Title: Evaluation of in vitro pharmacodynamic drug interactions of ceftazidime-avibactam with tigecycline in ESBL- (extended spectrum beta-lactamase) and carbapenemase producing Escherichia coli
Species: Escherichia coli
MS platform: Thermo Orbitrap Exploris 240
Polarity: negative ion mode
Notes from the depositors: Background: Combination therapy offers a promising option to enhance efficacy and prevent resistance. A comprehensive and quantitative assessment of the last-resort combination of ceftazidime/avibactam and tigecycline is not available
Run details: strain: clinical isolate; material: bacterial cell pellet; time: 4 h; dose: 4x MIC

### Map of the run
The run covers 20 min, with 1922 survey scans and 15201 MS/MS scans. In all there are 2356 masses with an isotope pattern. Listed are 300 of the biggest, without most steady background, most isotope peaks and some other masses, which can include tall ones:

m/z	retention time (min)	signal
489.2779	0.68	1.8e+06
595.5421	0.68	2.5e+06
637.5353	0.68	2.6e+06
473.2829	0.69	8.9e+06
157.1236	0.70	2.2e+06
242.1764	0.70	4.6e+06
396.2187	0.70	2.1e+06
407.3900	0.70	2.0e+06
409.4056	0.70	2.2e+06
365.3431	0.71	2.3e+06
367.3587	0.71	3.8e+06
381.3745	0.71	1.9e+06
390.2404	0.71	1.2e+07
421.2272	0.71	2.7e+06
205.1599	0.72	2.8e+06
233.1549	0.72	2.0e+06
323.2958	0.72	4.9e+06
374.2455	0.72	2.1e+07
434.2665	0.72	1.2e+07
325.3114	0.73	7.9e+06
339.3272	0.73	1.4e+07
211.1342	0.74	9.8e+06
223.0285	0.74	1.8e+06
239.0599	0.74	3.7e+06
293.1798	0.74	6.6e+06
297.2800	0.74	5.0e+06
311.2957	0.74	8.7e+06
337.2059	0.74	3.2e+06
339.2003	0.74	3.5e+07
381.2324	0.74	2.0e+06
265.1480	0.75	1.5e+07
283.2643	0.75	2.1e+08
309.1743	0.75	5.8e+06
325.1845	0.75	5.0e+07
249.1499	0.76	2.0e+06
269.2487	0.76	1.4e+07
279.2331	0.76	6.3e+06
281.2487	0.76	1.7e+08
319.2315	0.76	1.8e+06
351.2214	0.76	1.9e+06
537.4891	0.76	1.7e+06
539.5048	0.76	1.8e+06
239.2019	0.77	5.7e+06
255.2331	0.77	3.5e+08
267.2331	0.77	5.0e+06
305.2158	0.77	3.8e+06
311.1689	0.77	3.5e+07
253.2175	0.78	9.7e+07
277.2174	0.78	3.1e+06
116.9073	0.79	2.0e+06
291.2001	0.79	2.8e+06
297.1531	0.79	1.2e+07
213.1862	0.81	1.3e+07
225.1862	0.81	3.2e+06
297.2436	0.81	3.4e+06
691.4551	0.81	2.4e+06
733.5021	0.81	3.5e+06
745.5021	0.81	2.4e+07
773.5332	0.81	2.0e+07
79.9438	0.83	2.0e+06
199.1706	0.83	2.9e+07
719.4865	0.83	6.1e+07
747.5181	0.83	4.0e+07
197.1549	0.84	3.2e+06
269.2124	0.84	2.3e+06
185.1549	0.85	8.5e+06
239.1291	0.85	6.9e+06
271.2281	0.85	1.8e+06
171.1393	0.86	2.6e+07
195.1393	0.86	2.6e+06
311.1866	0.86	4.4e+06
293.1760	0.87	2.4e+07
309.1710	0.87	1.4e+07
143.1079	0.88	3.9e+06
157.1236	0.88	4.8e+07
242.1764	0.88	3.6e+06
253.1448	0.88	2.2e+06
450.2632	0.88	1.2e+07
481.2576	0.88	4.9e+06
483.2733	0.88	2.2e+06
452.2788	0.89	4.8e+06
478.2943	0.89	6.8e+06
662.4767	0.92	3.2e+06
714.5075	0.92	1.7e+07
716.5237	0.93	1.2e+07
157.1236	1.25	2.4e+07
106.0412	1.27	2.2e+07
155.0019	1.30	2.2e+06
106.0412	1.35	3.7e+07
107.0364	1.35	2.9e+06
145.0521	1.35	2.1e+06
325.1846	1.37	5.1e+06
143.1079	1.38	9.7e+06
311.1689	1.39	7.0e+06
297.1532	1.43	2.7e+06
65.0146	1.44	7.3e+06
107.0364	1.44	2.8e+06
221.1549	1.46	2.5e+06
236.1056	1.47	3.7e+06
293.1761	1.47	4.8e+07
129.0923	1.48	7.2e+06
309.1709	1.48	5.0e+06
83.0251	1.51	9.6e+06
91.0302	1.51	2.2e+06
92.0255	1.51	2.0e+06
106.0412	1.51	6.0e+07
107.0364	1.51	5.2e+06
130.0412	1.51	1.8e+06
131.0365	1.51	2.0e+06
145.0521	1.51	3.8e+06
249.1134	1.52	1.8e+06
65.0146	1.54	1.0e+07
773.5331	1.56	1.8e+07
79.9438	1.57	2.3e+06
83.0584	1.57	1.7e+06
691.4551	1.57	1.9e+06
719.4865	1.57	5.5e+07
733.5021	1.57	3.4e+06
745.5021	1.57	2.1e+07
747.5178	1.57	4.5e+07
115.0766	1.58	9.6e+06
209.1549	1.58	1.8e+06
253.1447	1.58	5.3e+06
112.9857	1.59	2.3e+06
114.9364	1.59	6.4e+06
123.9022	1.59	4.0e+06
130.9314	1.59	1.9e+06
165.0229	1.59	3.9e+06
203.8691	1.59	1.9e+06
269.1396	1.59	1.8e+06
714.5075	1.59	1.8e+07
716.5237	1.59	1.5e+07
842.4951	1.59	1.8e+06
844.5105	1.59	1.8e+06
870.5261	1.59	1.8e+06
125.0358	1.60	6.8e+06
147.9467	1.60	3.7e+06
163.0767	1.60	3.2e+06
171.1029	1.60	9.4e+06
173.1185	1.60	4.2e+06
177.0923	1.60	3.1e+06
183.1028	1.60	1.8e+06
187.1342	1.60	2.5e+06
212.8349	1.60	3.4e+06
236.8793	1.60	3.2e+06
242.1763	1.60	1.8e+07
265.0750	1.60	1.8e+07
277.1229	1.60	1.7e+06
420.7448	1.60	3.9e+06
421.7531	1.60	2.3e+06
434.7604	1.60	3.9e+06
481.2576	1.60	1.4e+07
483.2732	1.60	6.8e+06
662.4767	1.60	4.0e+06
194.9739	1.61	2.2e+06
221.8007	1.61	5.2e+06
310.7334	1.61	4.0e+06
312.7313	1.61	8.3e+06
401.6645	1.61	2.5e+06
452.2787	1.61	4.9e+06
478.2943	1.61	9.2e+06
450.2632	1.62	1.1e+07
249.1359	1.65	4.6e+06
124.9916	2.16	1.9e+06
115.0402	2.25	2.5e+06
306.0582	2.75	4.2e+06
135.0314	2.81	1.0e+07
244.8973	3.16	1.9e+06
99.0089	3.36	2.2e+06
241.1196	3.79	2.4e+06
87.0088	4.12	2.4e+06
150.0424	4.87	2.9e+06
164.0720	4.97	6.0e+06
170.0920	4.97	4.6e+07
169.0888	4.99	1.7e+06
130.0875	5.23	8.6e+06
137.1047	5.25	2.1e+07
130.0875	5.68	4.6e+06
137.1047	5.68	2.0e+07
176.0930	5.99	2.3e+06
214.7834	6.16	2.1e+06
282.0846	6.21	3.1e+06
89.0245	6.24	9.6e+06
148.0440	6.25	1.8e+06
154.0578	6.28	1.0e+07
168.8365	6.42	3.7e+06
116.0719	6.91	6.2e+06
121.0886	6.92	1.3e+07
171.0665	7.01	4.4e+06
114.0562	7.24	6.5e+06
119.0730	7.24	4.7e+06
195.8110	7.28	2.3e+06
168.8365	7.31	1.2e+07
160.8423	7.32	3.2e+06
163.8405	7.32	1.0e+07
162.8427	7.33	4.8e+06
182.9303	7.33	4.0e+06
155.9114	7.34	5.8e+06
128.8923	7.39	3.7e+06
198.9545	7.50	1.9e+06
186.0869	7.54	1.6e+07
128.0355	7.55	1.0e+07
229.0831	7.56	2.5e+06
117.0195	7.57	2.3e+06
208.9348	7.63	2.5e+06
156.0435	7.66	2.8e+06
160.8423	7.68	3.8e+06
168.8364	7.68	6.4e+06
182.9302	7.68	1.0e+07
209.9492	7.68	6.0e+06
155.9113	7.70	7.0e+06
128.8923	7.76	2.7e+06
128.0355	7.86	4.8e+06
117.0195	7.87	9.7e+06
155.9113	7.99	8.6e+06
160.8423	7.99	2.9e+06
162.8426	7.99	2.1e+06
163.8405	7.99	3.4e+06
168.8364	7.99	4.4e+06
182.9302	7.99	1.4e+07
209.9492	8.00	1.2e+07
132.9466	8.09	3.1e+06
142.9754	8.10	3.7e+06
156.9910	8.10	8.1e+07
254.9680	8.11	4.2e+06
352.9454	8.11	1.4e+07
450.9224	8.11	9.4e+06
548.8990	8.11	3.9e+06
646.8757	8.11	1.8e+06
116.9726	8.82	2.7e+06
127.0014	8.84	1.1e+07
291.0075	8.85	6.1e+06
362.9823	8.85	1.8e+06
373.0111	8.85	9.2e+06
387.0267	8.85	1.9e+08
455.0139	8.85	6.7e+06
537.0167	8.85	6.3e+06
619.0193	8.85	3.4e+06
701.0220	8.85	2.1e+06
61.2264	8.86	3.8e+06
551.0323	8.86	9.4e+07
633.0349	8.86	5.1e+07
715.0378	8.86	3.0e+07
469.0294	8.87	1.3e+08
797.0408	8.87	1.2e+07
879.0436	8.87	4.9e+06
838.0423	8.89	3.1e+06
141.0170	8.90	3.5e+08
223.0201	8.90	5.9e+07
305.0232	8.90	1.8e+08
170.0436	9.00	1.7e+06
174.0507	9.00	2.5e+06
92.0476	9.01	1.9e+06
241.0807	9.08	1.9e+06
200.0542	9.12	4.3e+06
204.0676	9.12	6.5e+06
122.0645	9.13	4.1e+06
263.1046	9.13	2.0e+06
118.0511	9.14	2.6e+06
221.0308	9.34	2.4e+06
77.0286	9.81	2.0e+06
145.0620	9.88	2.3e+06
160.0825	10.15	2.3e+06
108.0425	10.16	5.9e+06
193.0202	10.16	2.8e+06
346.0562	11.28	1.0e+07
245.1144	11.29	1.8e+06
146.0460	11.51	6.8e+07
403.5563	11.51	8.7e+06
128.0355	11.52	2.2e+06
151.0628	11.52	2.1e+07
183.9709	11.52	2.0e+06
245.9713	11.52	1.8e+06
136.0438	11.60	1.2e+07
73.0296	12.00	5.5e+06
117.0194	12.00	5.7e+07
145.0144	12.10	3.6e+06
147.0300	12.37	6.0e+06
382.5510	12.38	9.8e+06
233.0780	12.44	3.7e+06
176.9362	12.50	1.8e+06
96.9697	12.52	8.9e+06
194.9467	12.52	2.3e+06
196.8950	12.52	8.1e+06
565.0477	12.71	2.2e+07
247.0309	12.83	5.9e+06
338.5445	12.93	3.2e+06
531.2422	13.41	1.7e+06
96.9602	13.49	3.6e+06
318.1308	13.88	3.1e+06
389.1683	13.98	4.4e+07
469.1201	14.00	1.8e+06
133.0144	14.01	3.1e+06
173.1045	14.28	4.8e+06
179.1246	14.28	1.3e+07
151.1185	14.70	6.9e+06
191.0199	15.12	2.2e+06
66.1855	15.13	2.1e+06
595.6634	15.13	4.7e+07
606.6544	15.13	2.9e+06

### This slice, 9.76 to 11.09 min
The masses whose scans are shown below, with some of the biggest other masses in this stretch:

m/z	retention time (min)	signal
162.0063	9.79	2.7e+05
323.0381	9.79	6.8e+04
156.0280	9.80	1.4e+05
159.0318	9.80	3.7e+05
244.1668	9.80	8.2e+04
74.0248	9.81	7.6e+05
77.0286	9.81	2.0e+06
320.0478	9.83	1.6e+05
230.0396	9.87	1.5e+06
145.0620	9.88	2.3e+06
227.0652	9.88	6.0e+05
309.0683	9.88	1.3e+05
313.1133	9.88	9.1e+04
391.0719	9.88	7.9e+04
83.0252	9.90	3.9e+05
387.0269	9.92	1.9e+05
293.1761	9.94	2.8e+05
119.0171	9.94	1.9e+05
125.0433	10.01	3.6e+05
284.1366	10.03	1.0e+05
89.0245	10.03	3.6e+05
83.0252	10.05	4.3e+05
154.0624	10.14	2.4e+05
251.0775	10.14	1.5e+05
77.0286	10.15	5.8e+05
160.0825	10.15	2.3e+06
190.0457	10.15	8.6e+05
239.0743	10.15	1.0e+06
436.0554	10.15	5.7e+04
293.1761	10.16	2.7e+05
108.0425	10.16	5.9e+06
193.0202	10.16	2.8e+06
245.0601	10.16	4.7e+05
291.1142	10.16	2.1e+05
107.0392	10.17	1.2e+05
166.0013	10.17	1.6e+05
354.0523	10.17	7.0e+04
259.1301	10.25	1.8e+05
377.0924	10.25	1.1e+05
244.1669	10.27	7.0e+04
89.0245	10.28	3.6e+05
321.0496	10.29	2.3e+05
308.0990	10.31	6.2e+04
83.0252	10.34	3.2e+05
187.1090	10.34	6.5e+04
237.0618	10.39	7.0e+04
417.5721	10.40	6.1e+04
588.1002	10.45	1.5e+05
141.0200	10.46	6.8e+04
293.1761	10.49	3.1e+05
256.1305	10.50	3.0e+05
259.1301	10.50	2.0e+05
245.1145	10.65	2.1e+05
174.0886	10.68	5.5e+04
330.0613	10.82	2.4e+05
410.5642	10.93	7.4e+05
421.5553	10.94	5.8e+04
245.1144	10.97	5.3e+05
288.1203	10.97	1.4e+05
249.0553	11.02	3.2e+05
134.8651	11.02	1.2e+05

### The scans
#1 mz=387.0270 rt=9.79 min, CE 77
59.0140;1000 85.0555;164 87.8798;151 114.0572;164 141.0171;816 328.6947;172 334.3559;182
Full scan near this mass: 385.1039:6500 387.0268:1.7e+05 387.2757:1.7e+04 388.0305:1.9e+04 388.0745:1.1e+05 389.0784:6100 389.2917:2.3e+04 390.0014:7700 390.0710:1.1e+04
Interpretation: Probably not a sample metabolite as such: salt cluster ion, C10H15O10Na4-. A better scan would help confirm this. Estimated probability 0.85.

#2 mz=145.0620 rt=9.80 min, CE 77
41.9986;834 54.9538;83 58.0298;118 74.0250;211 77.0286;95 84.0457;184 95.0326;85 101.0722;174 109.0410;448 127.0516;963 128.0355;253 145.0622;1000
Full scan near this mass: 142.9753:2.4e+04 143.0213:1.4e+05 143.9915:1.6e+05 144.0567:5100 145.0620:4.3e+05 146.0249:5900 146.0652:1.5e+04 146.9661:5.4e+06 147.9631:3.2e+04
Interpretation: Tentative: Glutamine (C5H10N2O3, [M-H]-), N=C(O)CCC(N)C(=O)O, or a close isomer. The spectrum does not separate it from Ala-gly (CC(N)C(O)=NCC(=O)O).
Peak formulas, by exact mass:
  41.9986: CNO-
  58.0298: C2H4NO-
  74.0250: C2H4NO2-
  84.0457: C4H6NO-
  101.0722: C4H9N2O-
  109.0410: C5H5N2O-
  127.0516: C5H7N2O2-
  128.0355: C5H6NO3-
  145.0622: C5H9N2O3- (precursor)

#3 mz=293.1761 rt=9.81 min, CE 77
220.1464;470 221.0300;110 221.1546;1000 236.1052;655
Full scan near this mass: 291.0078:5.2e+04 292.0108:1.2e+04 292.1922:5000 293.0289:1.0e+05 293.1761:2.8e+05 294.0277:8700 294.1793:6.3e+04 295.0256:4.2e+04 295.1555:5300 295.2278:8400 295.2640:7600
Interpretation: Likely formula C17H26O4 ([M-H]-, ion C17H25O4-). Estimated probability 0.97.
Chance of each structure for C17H26O4 [M-H]-:
  CC(C)(C)C1=CC(O)(CCC(=O)O)C=C(C(C)(C)C)C1=O, p=36%
  CCOC(=O)C1=CC(O)(C(C)(C)C)C(=O)C(C(C)(C)C)=C1, p=4%
  (3,5-ditert-butyl-4-hydroxyphenyl) 3-hydroxypropanoate, CC(C)(C)c1cc(OC(=O)CCO)cc(C(C)(C)C)c1O, p=4%
  none of these, p=56%
Peak formulas, by exact mass:
  220.1464: C14H20O2-•
  221.1546: C14H21O2-
  236.1052: C13H16O4-•

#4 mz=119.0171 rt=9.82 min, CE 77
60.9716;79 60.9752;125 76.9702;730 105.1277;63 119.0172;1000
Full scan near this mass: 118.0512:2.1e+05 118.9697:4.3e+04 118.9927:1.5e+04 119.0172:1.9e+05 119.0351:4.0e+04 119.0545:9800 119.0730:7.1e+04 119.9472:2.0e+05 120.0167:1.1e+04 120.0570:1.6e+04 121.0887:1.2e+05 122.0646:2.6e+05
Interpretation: Ion formula probably C4H7O2S-. A better scan would help confirm this. Estimated probability 0.88. The spectrum may be mixed.
Chance of each structure for C4H8O2S [M-H]-:
  Allyl methyl sulfone, C=CCS(C)(=O)=O, p=11%
  none of these, p=89%
Peak formulas, by exact mass:
  60.9752: CHOS-
  76.9702: CHO2S-
  119.0172: C4H7O2S- (precursor)

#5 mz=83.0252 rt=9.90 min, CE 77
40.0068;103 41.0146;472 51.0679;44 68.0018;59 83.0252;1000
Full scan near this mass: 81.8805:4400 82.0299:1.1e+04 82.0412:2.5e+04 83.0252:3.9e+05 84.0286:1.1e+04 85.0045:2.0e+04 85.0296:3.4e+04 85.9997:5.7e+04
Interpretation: Likely formula C3H4N2O ([M-H]-, ion C3H3N2O-). Estimated probability 0.99.
Chance of each structure for C3H4N2O [M-H]-:
  N-cyanoacetamide, CC(=O)NC#N, p=43%
  none of these, p=57%
Peak formulas, by exact mass:
  68.0018: C2N2O-•
  83.0252: C3H3N2O- (precursor)

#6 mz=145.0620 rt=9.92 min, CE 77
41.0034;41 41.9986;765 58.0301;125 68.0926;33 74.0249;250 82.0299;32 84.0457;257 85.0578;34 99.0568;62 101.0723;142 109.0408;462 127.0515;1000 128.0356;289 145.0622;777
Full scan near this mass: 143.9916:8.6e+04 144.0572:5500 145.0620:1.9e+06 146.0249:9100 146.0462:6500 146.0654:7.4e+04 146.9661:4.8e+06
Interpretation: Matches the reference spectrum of Glutamine. Formula C5H10N2O3, ion [M-H]-, structure N=C(O)CCC(N)C(=O)O. Alternative with the same formula: Ala-gly (CC(N)C(O)=NCC(=O)O).
Peak formulas, by exact mass:
  41.9986: CNO-
  58.0301: C2H4NO-
  74.0249: C2H4NO2-
  82.0299: C4H4NO-
  84.0457: C4H6NO-
  99.0568: C4H7N2O-
  101.0723: C4H9N2O-
  109.0408: C5H5N2O-
  127.0515: C5H7N2O2-
  128.0356: C5H6NO3-
  145.0622: C5H9N2O3- (precursor)

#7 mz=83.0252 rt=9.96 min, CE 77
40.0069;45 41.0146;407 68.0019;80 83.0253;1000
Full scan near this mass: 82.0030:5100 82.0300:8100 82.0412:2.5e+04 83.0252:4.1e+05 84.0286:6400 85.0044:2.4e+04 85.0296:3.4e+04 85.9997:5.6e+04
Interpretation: Likely formula C3H4N2O ([M-H]-, ion C3H3N2O-). Estimated probability 0.99.
Chance of each structure for C3H4N2O [M-H]-:
  N-cyanoacetamide, CC(=O)NC#N, p=43%
  none of these, p=57%
Peak formulas, by exact mass:
  68.0019: C2N2O-•
  83.0253: C3H3N2O- (precursor)

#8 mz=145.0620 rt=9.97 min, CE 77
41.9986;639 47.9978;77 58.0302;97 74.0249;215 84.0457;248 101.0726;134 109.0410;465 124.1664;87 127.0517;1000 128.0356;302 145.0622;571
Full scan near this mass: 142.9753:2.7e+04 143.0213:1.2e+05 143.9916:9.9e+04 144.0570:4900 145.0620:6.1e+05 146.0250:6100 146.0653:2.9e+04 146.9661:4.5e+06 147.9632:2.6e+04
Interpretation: Glutamine, C5H10N2O3, [M-H]-, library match (level 2). SMILES N=C(O)CCC(N)C(=O)O Alternative with the same formula: Ala-gly (CC(N)C(O)=NCC(=O)O).
Peak formulas, by exact mass:
  74.0249: C2H4NO2-
  84.0457: C4H6NO-
  101.0726: C4H9N2O-
  109.0410: C5H5N2O-
  127.0517: C5H7N2O2-
  128.0356: C5H6NO3-
  145.0622: C5H9N2O3- (precursor)

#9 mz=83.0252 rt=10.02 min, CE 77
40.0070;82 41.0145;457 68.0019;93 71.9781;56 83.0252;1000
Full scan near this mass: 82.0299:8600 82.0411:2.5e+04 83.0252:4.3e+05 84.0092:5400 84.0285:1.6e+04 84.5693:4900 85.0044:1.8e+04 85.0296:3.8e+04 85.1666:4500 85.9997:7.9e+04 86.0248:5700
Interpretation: Likely formula C3H4N2O ([M-H]-, ion C3H3N2O-). Estimated probability 0.99.
Chance of each structure for C3H4N2O [M-H]-:
  N-cyanoacetamide, CC(=O)NC#N, p=43%
  none of these, p=57%
Peak formulas, by exact mass:
  68.0019: C2N2O-•
  83.0252: C3H3N2O- (precursor)

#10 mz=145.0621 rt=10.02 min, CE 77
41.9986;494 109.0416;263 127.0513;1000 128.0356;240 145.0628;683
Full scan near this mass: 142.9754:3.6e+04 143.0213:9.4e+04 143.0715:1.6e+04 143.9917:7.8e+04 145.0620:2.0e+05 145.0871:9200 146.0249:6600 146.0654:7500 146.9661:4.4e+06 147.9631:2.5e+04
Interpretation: The ion is C5H9N2O3-. Estimated probability 1.00. Likely class: Carboxylic acids and derivatives.
Peak formulas, by exact mass:
  41.9986: CNO-
  109.0416: C5H5N2O-
  127.0513: C5H7N2O2-
  128.0356: C5H6NO3-
  145.0628: C5H9N2O3- (precursor)

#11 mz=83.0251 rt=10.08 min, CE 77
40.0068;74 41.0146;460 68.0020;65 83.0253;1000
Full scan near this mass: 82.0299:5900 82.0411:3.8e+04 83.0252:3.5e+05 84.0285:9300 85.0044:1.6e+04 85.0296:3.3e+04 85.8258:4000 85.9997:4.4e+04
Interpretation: Likely formula C3H4N2O ([M-H]-, ion C3H3N2O-). Estimated probability 0.99.
Chance of each structure for C3H4N2O [M-H]-:
  N-cyanoacetamide, CC(=O)NC#N, p=43%
  none of these, p=57%
Peak formulas, by exact mass:
  68.0020: C2N2O-•
  83.0253: C3H3N2O- (precursor)

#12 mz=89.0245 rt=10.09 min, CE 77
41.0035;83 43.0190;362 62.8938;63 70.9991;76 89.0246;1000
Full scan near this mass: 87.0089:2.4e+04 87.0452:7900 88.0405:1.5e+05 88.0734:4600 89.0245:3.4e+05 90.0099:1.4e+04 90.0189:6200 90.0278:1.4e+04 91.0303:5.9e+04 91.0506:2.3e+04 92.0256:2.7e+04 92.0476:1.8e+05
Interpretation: The ion is C3H5O3-. Estimated probability 1.00.
Peak formulas, by exact mass:
  41.0035: C2HO-
  43.0190: C2H3O-
  89.0246: C3H5O3- (precursor)

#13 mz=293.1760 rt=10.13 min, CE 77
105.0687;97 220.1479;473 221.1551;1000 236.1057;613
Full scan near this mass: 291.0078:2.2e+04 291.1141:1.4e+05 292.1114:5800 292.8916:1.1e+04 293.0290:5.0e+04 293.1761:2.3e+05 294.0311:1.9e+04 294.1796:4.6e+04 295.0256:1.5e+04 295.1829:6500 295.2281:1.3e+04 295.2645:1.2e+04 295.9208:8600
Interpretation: Likely formula C17H26O4 ([M-H]-, ion C17H25O4-). Estimated probability 0.97.
Chance of each structure for C17H26O4 [M-H]-:
  CC(C)(C)C1=CC(O)(CCC(=O)O)C=C(C(C)(C)C)C1=O, p=36%
  CCOC(=O)C1=CC(O)(C(C)(C)C)C(=O)C(C(C)(C)C)=C1, p=4%
  (3,5-ditert-butyl-4-hydroxyphenyl) 3-hydroxypropanoate, CC(C)(C)c1cc(OC(=O)CCO)cc(C(C)(C)C)c1O, p=4%
  none of these, p=56%
Peak formulas, by exact mass:
  220.1479: C14H20O2-•
  221.1551: C14H21O2-
  236.1057: C13H16O4-•

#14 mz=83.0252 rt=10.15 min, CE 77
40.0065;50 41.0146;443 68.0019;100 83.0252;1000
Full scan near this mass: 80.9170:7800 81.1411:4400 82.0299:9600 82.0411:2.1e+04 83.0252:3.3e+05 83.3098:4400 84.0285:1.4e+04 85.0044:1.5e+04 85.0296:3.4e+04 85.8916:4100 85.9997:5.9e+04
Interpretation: Likely formula C3H4N2O ([M-H]-, ion C3H3N2O-). Estimated probability 0.99.
Chance of each structure for C3H4N2O [M-H]-:
  N-cyanoacetamide, CC(=O)NC#N, p=43%
  none of these, p=57%
Peak formulas, by exact mass:
  68.0019: C2N2O-•
  83.0252: C3H3N2O- (precursor)

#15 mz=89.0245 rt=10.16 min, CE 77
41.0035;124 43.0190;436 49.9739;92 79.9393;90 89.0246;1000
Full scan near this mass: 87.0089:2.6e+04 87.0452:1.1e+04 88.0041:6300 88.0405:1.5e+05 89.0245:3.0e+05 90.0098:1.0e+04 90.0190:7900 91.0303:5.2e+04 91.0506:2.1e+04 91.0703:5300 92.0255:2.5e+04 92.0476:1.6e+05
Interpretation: The ion is C3H5O3-. Estimated probability 1.00.
Peak formulas, by exact mass:
  41.0035: C2HO-
  43.0190: C2H3O-
  89.0246: C3H5O3- (precursor)

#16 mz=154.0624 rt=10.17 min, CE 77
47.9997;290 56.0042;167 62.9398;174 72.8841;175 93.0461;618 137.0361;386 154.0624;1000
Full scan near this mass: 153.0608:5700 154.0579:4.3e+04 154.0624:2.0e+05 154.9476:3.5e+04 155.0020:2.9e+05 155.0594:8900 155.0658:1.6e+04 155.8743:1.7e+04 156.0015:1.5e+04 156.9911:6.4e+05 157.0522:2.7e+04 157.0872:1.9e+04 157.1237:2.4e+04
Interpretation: The ion is C6H8N3O2-. Estimated probability 1.00. Likely class: Carboxylic acids and derivatives.
Peak formulas, by exact mass:
  47.9997: C4-•
  93.0461: C5H5N2-
  137.0361: C6H5N2O2-
  154.0624: C6H8N3O2- (precursor)

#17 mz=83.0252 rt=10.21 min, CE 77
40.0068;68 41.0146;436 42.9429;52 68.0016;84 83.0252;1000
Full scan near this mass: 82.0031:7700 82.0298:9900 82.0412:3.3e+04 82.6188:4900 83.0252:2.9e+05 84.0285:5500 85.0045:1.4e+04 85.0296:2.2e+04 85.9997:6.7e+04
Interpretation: Likely formula C3H4N2O ([M-H]-, ion C3H3N2O-). Estimated probability 0.99.
Chance of each structure for C3H4N2O [M-H]-:
  N-cyanoacetamide, CC(=O)NC#N, p=43%
  none of these, p=57%
Peak formulas, by exact mass:
  68.0016: C2N2O-•
  83.0252: C3H3N2O- (precursor)

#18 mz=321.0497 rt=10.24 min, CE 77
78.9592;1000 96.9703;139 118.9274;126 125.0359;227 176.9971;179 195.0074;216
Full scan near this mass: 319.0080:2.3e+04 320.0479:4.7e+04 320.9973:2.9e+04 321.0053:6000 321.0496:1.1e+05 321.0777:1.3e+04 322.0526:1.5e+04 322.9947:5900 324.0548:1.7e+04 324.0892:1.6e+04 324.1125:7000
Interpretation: [M-H]- of Thymidine 5'-monophosphate (C10H15N2O8P); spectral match. Cc1cn(C2CC(O)C(COP(=O)(O)O)O2)c(=O)[nH]c1=O.
Peak formulas, by exact mass:
  78.9592: O3P- metaphosphate
  96.9703: H2O4P- dihydrogen phosphate
  125.0359: C5H5N2O2- (*n1cc(C)c(=O)[nH]c1=O)
  195.0074: C5H8O6P- (*C1CC(O)C(COP(=O)(O)O)O1)

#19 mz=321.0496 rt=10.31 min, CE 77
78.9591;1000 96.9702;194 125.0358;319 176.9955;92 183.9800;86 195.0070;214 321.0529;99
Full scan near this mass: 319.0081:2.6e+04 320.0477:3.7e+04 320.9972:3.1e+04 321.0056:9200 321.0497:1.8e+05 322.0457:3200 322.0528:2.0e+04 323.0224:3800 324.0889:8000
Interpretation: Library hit: Thymidine 5'-monophosphate; C10H15N2O8P; [M-H]-; Cc1cn(C2CC(O)C(COP(=O)(O)O)O2)c(=O)[nH]c1=O.
Peak formulas, by exact mass:
  78.9591: O3P- metaphosphate
  96.9702: H2O4P- dihydrogen phosphate
  125.0358: C5H5N2O2- (*n1cc(C)c(=O)[nH]c1=O)
  176.9955: C5H6O5P-
  195.0070: C5H8O6P- (*C1CC(O)C(COP(=O)(O)O)O1)
  321.0529: C10H14N2O8P- (precursor)

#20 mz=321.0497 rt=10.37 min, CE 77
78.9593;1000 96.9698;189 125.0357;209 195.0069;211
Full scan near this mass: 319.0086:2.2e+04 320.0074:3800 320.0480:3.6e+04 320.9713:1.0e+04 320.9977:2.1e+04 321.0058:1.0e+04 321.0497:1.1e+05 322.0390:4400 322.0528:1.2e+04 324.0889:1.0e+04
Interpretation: The ion is C10H14N2O8P-. Estimated probability 1.00.
Peak formulas, by exact mass:
  78.9593: O3P-
  96.9698: H2O4P-
  125.0357: C5H5N2O2-
  195.0069: C5H8O6P-

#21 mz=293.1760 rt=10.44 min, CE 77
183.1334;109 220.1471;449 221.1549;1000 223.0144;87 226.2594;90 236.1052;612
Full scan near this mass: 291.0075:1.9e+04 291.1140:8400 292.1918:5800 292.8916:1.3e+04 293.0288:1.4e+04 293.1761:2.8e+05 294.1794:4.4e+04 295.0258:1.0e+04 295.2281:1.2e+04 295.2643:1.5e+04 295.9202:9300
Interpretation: The ion is best explained as C17H25O4-.
Peak formulas, by exact mass:
  220.1471: C14H20O2-•
  221.1549: C14H21O2-
  236.1052: C13H16O4-•

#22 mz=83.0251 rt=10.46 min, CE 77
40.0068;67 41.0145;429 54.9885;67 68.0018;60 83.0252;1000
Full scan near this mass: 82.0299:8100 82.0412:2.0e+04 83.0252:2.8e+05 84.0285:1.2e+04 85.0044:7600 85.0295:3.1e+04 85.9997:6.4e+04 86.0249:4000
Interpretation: Likely formula C3H4N2O ([M-H]-, ion C3H3N2O-). Estimated probability 0.98.
Chance of each structure for C3H4N2O [M-H]-:
  N-cyanoacetamide, CC(=O)NC#N, p=43%
  none of these, p=57%
Peak formulas, by exact mass:
  68.0018: C2N2O-•
  83.0252: C3H3N2O- (precursor)

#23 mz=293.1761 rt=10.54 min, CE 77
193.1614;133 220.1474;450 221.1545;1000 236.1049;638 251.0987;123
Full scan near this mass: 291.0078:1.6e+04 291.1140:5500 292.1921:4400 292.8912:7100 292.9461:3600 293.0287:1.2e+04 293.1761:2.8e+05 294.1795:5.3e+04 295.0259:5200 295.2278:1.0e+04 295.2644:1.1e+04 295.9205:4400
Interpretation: Likely formula C17H26O4 ([M-H]-, ion C17H25O4-). Estimated probability 0.95.
Peak formulas, by exact mass:
  220.1474: C14H20O2-•
  221.1545: C14H21O2-
  236.1049: C13H16O4-•

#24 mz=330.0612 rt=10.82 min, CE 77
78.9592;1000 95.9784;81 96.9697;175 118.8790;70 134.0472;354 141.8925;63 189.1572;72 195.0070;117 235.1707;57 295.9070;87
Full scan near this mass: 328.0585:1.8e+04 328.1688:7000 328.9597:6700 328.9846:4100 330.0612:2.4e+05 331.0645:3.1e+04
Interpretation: [M-H]- of C10H14N5O6P: Deoxyadenosine monophosphate, Nc1ncnc2c1ncn2C1CC(O)C(COP(=O)(O)O)O1, or an isomer much like it. Estimated probability 0.94. Likely class: Purine nucleotides.
Peak formulas, by exact mass:
  78.9592: O3P-
  96.9697: H2O4P-
  134.0472: C5H4N5-

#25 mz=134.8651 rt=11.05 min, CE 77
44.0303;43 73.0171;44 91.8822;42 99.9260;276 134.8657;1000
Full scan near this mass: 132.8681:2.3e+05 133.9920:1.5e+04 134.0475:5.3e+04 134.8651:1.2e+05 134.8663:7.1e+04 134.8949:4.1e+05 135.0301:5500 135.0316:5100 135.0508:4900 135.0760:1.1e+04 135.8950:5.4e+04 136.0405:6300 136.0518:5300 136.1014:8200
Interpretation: Reads as inorganic or metal-containing ion. Estimated probability 0.65. The spectrum may be mixed.

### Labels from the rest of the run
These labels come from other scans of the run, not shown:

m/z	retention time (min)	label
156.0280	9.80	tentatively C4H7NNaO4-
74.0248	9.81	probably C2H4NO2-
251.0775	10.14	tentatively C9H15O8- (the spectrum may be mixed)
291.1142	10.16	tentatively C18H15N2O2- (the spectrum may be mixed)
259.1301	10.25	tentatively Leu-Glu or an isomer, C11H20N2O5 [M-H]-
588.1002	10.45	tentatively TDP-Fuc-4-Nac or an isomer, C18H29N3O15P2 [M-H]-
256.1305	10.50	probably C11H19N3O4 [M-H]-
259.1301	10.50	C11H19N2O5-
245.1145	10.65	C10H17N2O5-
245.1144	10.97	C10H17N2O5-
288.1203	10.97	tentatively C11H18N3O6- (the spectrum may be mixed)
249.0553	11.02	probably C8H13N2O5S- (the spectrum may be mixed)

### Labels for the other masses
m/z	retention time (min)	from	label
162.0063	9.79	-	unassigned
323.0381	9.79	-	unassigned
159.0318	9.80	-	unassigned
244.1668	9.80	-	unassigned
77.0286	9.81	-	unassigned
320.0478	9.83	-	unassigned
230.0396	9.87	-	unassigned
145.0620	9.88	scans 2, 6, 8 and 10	putatively Glutamine or an isomer, C5H10N2O3 [M-H]-
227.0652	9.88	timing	probably [M-H+CH3COONa]- of the molecule that gives 145.0620 (putatively Glutamine or an isomer)
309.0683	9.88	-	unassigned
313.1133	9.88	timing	probably [2M+Na-2H]- of the molecule that gives 145.0620 (putatively Glutamine or an isomer)
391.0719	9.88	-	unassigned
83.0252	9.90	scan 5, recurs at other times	probably C3H4N2O [M-H]- (perhaps background, or a peak's tail)
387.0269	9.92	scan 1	probably a salt cluster ion
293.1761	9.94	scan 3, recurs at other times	probably C17H26O4 [M-H]- (perhaps background, or a peak's tail)
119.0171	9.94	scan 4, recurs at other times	tentatively C4H7O2S- (the spectrum may be mixed) (perhaps background, or a peak's tail)
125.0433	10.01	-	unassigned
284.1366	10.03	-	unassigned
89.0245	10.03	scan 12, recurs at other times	C3H5O3- (perhaps background, or a peak's tail)
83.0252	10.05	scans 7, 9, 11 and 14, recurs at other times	probably C3H4N2O [M-H]- (perhaps background, or a peak's tail)
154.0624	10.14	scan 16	C6H8N3O2-
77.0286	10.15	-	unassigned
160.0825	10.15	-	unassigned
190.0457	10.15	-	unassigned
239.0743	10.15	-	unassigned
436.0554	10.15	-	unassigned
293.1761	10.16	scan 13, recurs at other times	probably C17H26O4 [M-H]- (perhaps background, or a peak's tail)
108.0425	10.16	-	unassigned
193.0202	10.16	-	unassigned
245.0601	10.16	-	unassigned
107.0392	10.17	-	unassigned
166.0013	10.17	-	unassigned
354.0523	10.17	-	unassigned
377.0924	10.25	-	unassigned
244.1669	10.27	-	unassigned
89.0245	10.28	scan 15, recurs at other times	C3H5O3- (perhaps background, or a peak's tail)
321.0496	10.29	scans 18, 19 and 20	putatively Thymidine 5'-monophosphate, C10H15N2O8P [M-H]-
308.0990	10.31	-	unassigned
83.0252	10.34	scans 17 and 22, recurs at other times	probably C3H4N2O [M-H]- (perhaps background, or a peak's tail)
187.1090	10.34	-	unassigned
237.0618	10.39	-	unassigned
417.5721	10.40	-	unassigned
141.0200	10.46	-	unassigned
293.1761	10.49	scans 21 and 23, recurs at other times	probably C17H26O4 [M-H]- (perhaps background, or a peak's tail)
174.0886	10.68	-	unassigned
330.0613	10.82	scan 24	Deoxyadenosine monophosphate or an isomer, C10H14N5O6P [M-H]-
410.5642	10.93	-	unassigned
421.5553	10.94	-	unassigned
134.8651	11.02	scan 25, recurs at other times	probably an inorganic or metal-containing ion (perhaps background, or a peak's tail)

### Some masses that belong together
- At 9.88 min, 3 masses probably come from one molecule, putatively Glutamine or an isomer (C5H10N2O3): 145.0620 [M-H]-, 227.0652 [M-H+CH3COONa]- and 313.1133 [2M+Na-2H]-.